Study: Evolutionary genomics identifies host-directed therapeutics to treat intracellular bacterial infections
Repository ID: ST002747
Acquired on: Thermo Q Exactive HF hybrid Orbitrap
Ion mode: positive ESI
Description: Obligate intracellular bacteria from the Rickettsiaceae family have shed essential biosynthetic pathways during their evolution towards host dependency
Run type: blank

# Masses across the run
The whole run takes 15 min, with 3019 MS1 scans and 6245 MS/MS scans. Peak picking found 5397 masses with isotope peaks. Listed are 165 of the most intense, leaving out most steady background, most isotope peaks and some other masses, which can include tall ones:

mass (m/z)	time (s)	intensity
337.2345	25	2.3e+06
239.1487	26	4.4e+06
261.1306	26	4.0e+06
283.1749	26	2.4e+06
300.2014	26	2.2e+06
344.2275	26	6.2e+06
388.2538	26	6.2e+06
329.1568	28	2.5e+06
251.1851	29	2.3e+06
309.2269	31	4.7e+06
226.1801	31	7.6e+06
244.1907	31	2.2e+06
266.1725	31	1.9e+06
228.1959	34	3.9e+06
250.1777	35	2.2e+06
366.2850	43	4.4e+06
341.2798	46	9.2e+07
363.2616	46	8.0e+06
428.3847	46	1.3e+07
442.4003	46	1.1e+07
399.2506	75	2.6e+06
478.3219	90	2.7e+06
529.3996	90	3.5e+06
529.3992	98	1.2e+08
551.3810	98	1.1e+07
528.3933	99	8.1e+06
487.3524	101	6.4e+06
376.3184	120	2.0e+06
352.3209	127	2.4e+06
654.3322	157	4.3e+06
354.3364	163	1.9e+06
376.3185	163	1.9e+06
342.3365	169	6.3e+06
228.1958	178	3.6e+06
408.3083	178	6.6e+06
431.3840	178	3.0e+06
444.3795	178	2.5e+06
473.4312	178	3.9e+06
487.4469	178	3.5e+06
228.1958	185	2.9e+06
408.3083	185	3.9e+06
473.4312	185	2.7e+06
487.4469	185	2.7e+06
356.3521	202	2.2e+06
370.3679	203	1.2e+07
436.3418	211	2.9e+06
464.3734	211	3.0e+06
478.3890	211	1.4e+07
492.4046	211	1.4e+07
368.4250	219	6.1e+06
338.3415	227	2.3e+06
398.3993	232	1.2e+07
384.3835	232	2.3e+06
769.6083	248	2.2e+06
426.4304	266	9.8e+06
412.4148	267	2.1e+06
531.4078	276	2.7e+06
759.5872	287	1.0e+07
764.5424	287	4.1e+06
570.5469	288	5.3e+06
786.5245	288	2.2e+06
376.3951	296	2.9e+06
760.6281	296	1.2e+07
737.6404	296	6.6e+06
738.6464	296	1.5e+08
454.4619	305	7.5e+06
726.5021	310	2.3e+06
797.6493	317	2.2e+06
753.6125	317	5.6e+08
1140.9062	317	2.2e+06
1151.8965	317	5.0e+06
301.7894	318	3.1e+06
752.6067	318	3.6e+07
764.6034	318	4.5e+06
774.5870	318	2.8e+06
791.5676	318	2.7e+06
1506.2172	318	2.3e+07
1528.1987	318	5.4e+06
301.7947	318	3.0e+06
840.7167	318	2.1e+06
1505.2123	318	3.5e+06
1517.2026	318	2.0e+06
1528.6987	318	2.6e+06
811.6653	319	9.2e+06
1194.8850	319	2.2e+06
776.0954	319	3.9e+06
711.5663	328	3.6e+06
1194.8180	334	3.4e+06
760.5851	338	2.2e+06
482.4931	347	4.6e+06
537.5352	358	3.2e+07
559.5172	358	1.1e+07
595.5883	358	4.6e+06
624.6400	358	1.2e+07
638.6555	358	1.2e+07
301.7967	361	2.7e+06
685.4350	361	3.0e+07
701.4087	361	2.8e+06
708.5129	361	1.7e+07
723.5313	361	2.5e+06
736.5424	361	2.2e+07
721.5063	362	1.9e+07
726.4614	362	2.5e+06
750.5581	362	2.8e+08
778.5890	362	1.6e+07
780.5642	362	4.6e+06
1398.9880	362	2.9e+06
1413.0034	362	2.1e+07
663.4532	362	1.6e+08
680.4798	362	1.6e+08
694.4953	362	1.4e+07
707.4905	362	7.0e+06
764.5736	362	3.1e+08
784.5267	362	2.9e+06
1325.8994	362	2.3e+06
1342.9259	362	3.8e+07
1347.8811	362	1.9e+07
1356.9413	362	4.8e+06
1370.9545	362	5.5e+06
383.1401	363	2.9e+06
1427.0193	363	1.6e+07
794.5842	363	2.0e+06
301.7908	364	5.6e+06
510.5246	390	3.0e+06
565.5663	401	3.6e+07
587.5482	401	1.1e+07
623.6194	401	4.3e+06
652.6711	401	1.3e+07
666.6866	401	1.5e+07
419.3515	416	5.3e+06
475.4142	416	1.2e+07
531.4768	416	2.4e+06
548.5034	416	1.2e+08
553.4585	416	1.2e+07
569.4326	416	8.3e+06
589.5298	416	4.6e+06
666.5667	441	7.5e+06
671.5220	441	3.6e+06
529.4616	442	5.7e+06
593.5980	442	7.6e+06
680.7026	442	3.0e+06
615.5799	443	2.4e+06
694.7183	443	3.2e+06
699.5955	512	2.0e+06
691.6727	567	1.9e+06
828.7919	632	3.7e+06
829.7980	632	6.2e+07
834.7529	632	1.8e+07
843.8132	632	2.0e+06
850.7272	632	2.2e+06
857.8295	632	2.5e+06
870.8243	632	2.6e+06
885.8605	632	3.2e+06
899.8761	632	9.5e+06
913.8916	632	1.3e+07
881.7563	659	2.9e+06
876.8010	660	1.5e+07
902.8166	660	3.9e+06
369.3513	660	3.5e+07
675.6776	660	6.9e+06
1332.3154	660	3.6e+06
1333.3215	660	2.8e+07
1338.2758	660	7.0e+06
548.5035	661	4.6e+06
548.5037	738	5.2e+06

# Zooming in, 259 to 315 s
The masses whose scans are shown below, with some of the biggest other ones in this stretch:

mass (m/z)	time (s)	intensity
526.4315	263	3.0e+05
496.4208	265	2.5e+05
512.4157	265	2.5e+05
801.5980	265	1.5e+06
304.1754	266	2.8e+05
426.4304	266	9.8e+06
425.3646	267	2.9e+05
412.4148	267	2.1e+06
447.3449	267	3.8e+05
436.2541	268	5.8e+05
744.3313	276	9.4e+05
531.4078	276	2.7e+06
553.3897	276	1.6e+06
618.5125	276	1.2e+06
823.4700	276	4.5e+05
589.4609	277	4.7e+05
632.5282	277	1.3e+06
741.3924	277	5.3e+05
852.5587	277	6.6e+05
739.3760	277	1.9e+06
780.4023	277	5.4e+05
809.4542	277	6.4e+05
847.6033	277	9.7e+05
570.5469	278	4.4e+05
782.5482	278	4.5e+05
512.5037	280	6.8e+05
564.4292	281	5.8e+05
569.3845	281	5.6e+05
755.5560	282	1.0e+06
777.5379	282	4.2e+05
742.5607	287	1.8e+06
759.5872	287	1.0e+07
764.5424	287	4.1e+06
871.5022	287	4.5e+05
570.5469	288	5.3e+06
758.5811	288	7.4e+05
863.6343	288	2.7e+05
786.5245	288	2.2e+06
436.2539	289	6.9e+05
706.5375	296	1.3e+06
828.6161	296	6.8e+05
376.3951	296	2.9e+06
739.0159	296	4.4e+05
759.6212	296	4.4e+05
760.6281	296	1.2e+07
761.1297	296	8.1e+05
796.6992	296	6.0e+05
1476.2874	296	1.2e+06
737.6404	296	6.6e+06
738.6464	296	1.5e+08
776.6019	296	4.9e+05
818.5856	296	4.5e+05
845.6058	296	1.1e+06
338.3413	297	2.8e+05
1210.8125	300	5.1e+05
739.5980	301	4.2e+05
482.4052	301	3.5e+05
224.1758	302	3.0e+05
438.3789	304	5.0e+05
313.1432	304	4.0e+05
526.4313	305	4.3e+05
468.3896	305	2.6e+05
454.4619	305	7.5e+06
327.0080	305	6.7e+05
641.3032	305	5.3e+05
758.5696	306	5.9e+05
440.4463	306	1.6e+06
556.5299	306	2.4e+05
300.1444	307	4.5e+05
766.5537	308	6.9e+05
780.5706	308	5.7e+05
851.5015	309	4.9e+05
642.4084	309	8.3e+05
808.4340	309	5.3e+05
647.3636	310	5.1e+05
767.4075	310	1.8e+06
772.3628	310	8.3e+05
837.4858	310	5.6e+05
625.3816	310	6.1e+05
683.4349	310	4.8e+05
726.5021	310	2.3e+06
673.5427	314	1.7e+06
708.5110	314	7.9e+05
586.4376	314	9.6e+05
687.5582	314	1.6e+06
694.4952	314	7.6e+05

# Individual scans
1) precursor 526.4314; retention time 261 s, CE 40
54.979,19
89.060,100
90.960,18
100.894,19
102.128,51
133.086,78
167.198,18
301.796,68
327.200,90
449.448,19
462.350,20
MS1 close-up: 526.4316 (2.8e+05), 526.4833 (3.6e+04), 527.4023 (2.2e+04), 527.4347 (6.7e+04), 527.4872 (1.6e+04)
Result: The ion is C27H60NO8+. This scan alone may not settle the call.

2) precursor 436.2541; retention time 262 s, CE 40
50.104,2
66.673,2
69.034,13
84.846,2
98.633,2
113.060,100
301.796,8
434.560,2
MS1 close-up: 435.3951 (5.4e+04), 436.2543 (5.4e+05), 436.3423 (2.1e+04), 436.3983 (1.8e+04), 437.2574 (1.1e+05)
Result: C20H38NO9+; most likely C20H34O9 as [M+NH4]+. No structure assigned. Class: Carboxylic acids and derivatives.
Peaks: m/z 113.060 C6H9O2+; m/z 69.034 C4H5O+
Chance of each structure for C20H34O9 [M+NH4]+: C=C(C)C(=O)OCCOCCOCCOCCOCCOCCOC(=O)C(=C)C 0.56; not listed 0.44

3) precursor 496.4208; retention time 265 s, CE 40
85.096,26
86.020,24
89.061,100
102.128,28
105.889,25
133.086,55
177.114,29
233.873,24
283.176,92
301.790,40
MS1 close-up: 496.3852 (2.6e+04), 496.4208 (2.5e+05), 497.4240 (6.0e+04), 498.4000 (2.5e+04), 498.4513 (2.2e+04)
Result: Tentative composition C26H58NO7+.
Peaks: m/z 283.176 C12H27O7+

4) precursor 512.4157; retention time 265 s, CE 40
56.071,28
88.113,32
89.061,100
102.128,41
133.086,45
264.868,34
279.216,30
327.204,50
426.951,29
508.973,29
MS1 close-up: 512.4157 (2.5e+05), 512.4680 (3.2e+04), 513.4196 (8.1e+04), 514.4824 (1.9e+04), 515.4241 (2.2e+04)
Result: Tentative composition C26H58NO8+.
Peaks: m/z 327.204 C14H31O8+; m/z 133.086 C6H13O3+; m/z 89.061 C4H9O2+

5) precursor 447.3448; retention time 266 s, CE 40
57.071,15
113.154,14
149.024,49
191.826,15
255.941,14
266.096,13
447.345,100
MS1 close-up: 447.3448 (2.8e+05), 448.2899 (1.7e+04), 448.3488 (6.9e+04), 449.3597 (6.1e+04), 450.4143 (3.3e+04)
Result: Tentative composition C26H48NaO4+.

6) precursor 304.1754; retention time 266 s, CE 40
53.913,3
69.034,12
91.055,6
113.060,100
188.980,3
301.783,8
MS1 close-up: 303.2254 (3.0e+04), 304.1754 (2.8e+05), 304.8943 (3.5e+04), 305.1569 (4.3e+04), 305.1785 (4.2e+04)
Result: [M+NH4]+ of C14H22O6, probably C=C(C)C(=O)OCCOCCOCCOC(=O)C(=C)C. Class: Carboxylic acids and derivatives.
Peaks: m/z 113.060 C6H9O2+ (piece *CCOC(=O)C(=C)C); m/z 91.055 C7H7+; m/z 69.034 C4H5O+ (piece *C(=O)C(=C)C)
Chance of each structure for C14H22O6 [M+NH4]+: C=C(C)C(=O)OCCOCCOCCOC(=O)C(=C)C 0.74; not listed 0.26

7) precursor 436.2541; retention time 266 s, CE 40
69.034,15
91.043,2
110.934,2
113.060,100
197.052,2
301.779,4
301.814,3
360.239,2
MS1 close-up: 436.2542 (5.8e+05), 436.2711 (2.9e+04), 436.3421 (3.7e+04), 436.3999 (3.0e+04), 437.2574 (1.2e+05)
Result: [M+NH4]+ of C20H34O9; best candidate, uncertain: C=C(C)C(=O)OCCOCCOCCOCCOCCOCCOC(=O)C(=C)C. Class: Carboxylic acids and derivatives.
Peaks: m/z 113.060 C6H9O2+; m/z 69.034 C4H5O+
Chance of each structure for C20H34O9 [M+NH4]+: C=C(C)C(=O)OCCOCCOCCOCCOCCOCCOC(=O)C(=C)C 0.68; not listed 0.32

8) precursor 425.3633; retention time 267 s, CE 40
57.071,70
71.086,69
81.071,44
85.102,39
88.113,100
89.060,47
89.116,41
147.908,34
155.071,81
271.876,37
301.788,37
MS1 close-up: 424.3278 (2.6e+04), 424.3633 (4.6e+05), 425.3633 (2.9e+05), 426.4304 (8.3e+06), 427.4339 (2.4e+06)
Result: The ion is C26H49O4+.
Peaks: m/z 155.071 C8H11O3+; m/z 85.102 C6H13+; m/z 81.071 C6H9+; m/z 71.086 C5H11+; m/z 57.071 C4H9+

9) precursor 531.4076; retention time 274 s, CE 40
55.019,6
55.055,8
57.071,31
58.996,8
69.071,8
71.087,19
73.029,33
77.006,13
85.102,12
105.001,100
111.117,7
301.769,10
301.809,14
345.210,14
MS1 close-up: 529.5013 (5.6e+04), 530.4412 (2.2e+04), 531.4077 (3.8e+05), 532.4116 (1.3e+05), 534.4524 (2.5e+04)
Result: Likely CCCCCCCCCCCCOC(=O)CCSCCC(=O)OCCCCCCC(O)CCCCC or a close isomer (C30H58O5S, [M+H]+). Class: Carboxylic acids and derivatives.
Peaks: m/z 111.117 C8H15+; m/z 105.001 C3H5O2S+; m/z 85.102 C6H13+; m/z 77.006 C2H5OS+; m/z 73.029 C3H5O2+; m/z 71.087 C5H11+; m/z 69.071 C5H9+; m/z 58.996 C2H3S+; m/z 57.071 C4H9+; m/z 55.055 C4H7+; m/z 55.019 C3H3O+

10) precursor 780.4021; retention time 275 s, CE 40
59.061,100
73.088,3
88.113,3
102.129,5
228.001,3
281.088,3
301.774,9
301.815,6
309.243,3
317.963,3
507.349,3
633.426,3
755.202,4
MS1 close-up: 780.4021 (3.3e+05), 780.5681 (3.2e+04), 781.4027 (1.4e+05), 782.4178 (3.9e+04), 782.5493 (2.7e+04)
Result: Fragments with one fitting formula: 102.129 C6H16N+, 59.061 C2H7N2+.

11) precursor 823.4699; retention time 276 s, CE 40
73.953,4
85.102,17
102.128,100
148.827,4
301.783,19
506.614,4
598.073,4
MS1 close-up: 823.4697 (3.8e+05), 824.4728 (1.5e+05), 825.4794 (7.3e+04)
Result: Fragments with one fitting formula: 102.128 C6H16N+, 85.102 C6H13+.

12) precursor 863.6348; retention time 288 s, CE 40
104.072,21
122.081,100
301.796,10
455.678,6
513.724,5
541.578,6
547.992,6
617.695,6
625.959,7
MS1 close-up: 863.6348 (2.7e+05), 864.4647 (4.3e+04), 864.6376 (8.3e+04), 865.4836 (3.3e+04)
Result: Fragments with one fitting formula: 122.081 C4H12NO3+, 104.072 C4H10NO2+.

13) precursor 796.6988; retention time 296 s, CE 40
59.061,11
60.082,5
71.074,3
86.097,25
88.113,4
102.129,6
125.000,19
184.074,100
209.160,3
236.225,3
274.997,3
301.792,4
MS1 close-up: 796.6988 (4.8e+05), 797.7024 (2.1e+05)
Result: Fragments with one fitting formula: 102.129 C6H16N+, 86.097 C5H12N+, 59.061 C2H7N2+.

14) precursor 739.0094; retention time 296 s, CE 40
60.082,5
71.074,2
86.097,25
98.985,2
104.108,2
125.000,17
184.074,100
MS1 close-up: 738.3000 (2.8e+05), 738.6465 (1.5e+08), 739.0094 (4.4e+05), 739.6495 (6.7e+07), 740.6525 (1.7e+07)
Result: Fragments with one fitting formula: 86.097 C5H12N+, 60.082 C3H10N+. The spectrum may be mixed.

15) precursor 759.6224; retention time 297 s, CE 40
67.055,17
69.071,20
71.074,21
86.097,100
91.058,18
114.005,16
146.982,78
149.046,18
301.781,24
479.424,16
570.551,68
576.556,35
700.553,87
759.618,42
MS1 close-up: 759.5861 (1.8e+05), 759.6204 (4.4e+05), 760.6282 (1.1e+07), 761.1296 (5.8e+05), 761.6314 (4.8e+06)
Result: Mass differences fit C3H9N to 700.553. Fragments with one fitting formula: 149.046 C6H5N4O+, 86.097 C5H12N+, 69.071 C5H9+, 67.055 C5H7+. Possible markers: 86.097 (leucine or isoleucine immonium).

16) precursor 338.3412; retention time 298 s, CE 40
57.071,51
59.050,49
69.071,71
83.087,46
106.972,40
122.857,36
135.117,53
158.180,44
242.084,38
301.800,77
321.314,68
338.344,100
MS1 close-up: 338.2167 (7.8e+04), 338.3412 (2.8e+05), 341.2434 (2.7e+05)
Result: Tentative composition C22H44NO+.

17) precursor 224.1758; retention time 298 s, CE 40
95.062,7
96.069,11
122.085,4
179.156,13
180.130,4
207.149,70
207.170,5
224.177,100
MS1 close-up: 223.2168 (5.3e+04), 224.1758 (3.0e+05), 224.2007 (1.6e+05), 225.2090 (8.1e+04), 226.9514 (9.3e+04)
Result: Tentative composition C12H22N3O+. This spectrum alone may not be enough to confirm it.

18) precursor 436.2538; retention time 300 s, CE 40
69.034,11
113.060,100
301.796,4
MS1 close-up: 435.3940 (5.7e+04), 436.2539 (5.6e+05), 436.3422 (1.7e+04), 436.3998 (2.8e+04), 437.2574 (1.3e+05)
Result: C20H38NO9+; most likely C20H34O9 as [M+NH4]+. No structure assigned. Class: Carboxylic acids and derivatives.
Peaks: m/z 113.060 C6H9O2+; m/z 69.034 C4H5O+
Chance of each structure for C20H34O9 [M+NH4]+: C=C(C)C(=O)OCCOCCOCCOCCOCCOCCOC(=O)C(=C)C 0.56; not listed 0.44

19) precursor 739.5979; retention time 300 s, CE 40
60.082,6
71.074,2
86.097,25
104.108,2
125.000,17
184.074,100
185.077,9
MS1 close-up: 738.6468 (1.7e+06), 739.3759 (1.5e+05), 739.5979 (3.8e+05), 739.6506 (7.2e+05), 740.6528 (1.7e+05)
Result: Fragments with one fitting formula: 86.097 C5H12N+, 60.082 C3H10N+. The spectrum may be mixed.

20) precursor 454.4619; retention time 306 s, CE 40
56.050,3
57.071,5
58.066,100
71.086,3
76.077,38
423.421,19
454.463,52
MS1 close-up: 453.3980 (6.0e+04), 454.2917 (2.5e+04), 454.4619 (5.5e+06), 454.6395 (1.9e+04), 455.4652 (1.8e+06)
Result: C29H60NO2+; most likely C29H59NO2 as [M+H]+. No structure assigned. Class: Fatty Acyls.
Peaks: m/z 454.463 C29H60NO2+ (precursor); m/z 423.421 C28H55O2+ (loss of CH5N); m/z 76.077 C3H10NO+; m/z 58.066 C3H8N+; m/z 57.071 C4H9+

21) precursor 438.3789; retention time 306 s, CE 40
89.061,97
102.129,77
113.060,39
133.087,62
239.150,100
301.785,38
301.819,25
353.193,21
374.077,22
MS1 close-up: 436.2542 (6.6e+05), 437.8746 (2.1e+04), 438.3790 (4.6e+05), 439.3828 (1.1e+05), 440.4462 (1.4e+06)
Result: Tentative composition C23H52NO6+. Class: Organooxygen compounds.
Peaks: m/z 239.150 C10H23O6+; m/z 113.060 C6H9O2+

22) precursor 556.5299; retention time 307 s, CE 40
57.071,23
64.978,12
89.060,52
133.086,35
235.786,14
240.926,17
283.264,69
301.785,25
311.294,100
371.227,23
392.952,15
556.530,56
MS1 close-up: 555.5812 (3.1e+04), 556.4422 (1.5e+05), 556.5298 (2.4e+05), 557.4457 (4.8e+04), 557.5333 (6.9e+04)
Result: Tentative composition C34H70NO4+.

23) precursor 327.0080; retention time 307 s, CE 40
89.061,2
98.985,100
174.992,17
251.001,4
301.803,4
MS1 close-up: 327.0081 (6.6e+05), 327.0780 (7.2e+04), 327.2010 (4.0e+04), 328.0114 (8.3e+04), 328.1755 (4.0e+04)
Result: Tentative composition C9H19Cl3O4P+.

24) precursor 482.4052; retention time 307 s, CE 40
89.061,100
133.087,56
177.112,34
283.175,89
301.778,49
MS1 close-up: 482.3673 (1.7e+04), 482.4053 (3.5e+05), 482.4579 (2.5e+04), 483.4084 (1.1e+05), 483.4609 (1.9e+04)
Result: C25H56NO7+; most likely C25H52O7 as [M+NH4]+. No structure assigned. Class: Organooxygen compounds. This scan alone may not settle the call.
Chance of each structure for C25H52O7 [M+NH4]+: CCCCCCCCCCCCCOCCOCCOCCOCCOCCOCCO 0.45; not listed 0.55

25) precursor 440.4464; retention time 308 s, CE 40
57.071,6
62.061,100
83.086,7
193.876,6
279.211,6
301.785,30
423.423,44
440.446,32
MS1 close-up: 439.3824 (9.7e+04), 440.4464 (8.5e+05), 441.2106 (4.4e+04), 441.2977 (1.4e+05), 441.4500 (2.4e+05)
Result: C28H58NO2+; most likely C28H57NO2 as [M+H]+. No structure assigned. Class: Organonitrogen compounds.
Peaks: m/z 440.446 C28H58NO2+ (precursor); m/z 423.423 C28H55O2+ (loss of NH3); m/z 83.086 C6H11+; m/z 62.061 C2H8NO+; m/z 57.071 C4H9+
Chance of each structure for C28H57NO2 [M+H]+: NAE 26:0, CCCCCCCCCCCCCCCCCCCCCCCCCC(=O)NCCO 0.49; not listed 0.51

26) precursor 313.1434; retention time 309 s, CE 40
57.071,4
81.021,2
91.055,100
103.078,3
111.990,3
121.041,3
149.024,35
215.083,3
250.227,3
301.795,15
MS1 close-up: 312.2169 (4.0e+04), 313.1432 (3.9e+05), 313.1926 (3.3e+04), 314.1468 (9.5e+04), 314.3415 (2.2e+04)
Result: Likely Benzyl butyl phthalate, CCCCOC(=O)c1ccccc1C(=O)OCc1ccccc1 or a close isomer (C19H20O4, [M+H]+). Class: Benzene and substituted derivatives.
Peaks: m/z 149.024 C8H5O3+; m/z 91.055 C7H7+; m/z 57.071 C4H9+

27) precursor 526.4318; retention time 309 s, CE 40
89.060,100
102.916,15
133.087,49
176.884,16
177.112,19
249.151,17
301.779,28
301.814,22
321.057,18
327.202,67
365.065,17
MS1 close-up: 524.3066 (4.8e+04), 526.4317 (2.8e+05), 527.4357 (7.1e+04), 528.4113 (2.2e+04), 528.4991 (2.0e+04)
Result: C27H60NO8+; most likely C27H56O8 as [M+NH4]+. No structure assigned. This scan alone may not settle the call.
Peaks: m/z 327.202 C14H31O8+; m/z 249.151 C15H21O3+
Chance of each structure for C27H56O8 [M+NH4]+: CCCCCCCCCCCCCOCCOCCOCCOCCOCCOCCOCCO 0.21; CCCCCCCCCCCC(C)OCCOCCOCCOCCOCCOCCOCCO (in silico) 0.05; not listed 0.74

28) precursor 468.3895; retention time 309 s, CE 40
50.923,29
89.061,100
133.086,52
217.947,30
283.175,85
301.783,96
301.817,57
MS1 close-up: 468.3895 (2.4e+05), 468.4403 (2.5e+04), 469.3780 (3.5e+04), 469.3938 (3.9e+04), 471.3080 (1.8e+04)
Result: Tentative composition C24H54NO7+.

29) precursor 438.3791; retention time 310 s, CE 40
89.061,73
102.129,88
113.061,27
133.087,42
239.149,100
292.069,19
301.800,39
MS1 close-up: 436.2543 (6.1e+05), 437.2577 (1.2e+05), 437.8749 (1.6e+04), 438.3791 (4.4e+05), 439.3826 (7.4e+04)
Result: Tentative composition C23H52NO6+. Class: Organooxygen compounds.
Peaks: m/z 113.061 C6H9O2+

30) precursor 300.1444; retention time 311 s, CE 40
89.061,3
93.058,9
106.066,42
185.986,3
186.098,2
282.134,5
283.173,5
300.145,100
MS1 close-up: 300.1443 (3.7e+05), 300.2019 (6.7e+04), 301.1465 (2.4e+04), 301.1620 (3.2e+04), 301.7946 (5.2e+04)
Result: Tentative formulas, best first: C14H22NO6+, score 0.89. If right, neutral C14H21NO6, [M+H]+. If C14H22NO6+: assigned ions: 106.066 C7H8N+, 89.061 C4H9O2+.

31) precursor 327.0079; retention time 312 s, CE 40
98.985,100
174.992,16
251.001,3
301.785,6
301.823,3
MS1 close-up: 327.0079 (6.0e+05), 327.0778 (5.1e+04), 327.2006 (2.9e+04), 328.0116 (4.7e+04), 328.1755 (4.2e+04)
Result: Tentative composition C9H19Cl3O4P+.

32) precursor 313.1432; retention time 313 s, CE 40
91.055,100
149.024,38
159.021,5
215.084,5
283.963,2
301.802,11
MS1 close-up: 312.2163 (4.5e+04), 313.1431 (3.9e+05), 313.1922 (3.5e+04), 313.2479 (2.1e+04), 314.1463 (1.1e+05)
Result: Likely Benzyl butyl phthalate, CCCCOC(=O)c1ccccc1C(=O)OCc1ccccc1 or a close isomer (C19H20O4, [M+H]+). Class: Benzene and substituted derivatives.
Peaks: m/z 149.024 C8H5O3+; m/z 91.055 C7H7+

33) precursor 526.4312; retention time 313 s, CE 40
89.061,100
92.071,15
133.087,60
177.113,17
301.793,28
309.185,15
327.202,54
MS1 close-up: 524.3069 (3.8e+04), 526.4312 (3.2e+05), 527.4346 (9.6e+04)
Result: C27H60NO8+; most likely C27H56O8 as [M+NH4]+. No structure assigned. Class: Organooxygen compounds.
Peaks: m/z 327.202 C14H31O8+
Chance of each structure for C27H56O8 [M+NH4]+: CCCCCCCCCCCCCOCCOCCOCCOCCOCCOCCOCCO 0.26; CCCCCCCCCCCC(C)OCCOCCOCCOCCOCCOCCOCCO (in silico) 0.06; not listed 0.68

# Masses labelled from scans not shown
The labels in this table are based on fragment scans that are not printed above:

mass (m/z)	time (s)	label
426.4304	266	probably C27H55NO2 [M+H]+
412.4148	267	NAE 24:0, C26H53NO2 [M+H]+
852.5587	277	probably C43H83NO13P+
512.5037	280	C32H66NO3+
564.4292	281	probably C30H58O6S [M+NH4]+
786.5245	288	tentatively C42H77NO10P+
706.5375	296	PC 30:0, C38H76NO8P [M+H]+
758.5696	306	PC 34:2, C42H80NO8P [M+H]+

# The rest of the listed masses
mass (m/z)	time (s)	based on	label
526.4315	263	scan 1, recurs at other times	probably C27H60NO8+ (perhaps background, or a peak's tail)
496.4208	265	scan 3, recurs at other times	tentatively C26H58NO7+ (perhaps background, or a peak's tail)
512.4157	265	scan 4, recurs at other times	tentatively C26H58NO8+ (perhaps background, or a peak's tail)
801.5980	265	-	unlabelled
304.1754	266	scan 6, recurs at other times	likely C=C(C)C(=O)OCCOCCOCCOC(=O)C(=C)C, C14H22O6 [M+NH4]+, usually a lab contaminant (perhaps background, or a peak's tail)
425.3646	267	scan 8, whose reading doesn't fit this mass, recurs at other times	unlabelled (perhaps background, or a peak's tail)
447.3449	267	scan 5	tentatively C26H48NaO4+
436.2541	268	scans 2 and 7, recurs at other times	tentatively C=C(C)C(=O)OCCOCCOCCOCCOCCOCCOC(=O)C(=C)C, C20H34O9 [M+NH4]+, usually a lab contaminant (perhaps background, or a peak's tail)
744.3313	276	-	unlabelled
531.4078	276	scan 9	likely CCCCCCCCCCCCOC(=O)CCSCCC(=O)OCCCCCCC(O)CCCCC or an isomer, C30H58O5S [M+H]+, usually a lab contaminant
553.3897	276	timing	probably [M+Na]+ of the molecule that gives 531.4078 (likely CCCCCCCCCCCCOC(=O)CCSCCC(=O)OCCCCCCC(O)CCCCC or an isomer), usually a lab contaminant
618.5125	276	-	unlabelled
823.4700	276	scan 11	unlabelled
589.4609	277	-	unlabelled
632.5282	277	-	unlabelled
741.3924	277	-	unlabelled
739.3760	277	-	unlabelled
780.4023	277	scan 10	unlabelled
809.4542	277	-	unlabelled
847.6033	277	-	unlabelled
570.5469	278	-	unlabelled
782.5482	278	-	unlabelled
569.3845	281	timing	probably [M+Na]+ of the molecule that gives 564.4292 (C30H58O6S)
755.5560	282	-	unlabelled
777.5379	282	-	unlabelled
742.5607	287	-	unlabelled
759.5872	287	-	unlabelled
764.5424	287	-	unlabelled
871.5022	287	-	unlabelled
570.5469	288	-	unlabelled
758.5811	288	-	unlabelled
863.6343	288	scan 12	unlabelled
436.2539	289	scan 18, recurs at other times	probably C20H34O9 [M+NH4]+ (perhaps background, or a peak's tail)
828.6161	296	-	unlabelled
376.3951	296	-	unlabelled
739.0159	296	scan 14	unlabelled
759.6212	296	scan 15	unlabelled
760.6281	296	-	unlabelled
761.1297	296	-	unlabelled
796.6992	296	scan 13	unlabelled
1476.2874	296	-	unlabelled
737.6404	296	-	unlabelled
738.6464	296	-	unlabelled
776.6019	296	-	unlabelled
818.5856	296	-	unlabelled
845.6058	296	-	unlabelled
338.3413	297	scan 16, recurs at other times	tentatively C22H44NO+ (perhaps background, or a peak's tail)
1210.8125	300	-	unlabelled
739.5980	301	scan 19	unlabelled
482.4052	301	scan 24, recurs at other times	probably C25H52O7 [M+NH4]+ (perhaps background, or a peak's tail)
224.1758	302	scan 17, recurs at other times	tentatively C12H22N3O+ (perhaps background, or a peak's tail)
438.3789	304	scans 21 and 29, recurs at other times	tentatively C23H52NO6+ (perhaps background, or a peak's tail)
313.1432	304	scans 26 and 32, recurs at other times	likely Benzyl butyl phthalate or an isomer, C19H20O4 [M+H]+, usually a lab contaminant (perhaps background, or a peak's tail)
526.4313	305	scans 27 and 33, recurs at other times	probably C27H56O8 [M+NH4]+ (perhaps background, or a peak's tail)
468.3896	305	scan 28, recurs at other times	tentatively C24H54NO7+ (perhaps background, or a peak's tail)
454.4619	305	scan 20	probably C29H59NO2 [M+H]+
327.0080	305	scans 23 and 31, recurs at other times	tentatively C9H19Cl3O4P+ (perhaps background, or a peak's tail)
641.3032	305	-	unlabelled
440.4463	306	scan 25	probably C28H57NO2 [M+H]+
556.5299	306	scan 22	tentatively C34H70NO4+
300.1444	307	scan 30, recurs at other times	unlabelled (perhaps background, or a peak's tail)
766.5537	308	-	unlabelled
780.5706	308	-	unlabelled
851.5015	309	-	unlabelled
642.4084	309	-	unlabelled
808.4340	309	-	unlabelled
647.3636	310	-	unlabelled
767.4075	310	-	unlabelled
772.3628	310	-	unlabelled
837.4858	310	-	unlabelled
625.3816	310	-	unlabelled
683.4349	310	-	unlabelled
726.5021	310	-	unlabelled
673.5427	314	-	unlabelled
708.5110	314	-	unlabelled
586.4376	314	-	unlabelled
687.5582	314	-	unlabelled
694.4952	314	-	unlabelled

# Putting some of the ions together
- At 276 s, 2 masses probably come from one molecule, likely CCCCCCCCCCCCOC(=O)CCSCCC(=O)OCCCCCCC(O)CCCCC or an isomer (C30H58O5S), usually a lab contaminant: 531.4078 [M+H]+ and 553.3897 [M+Na]+.
- At 281 s, 2 masses probably come from one molecule, C30H58O6S: 564.4292 [M+NH4]+ and 569.3845 [M+Na]+.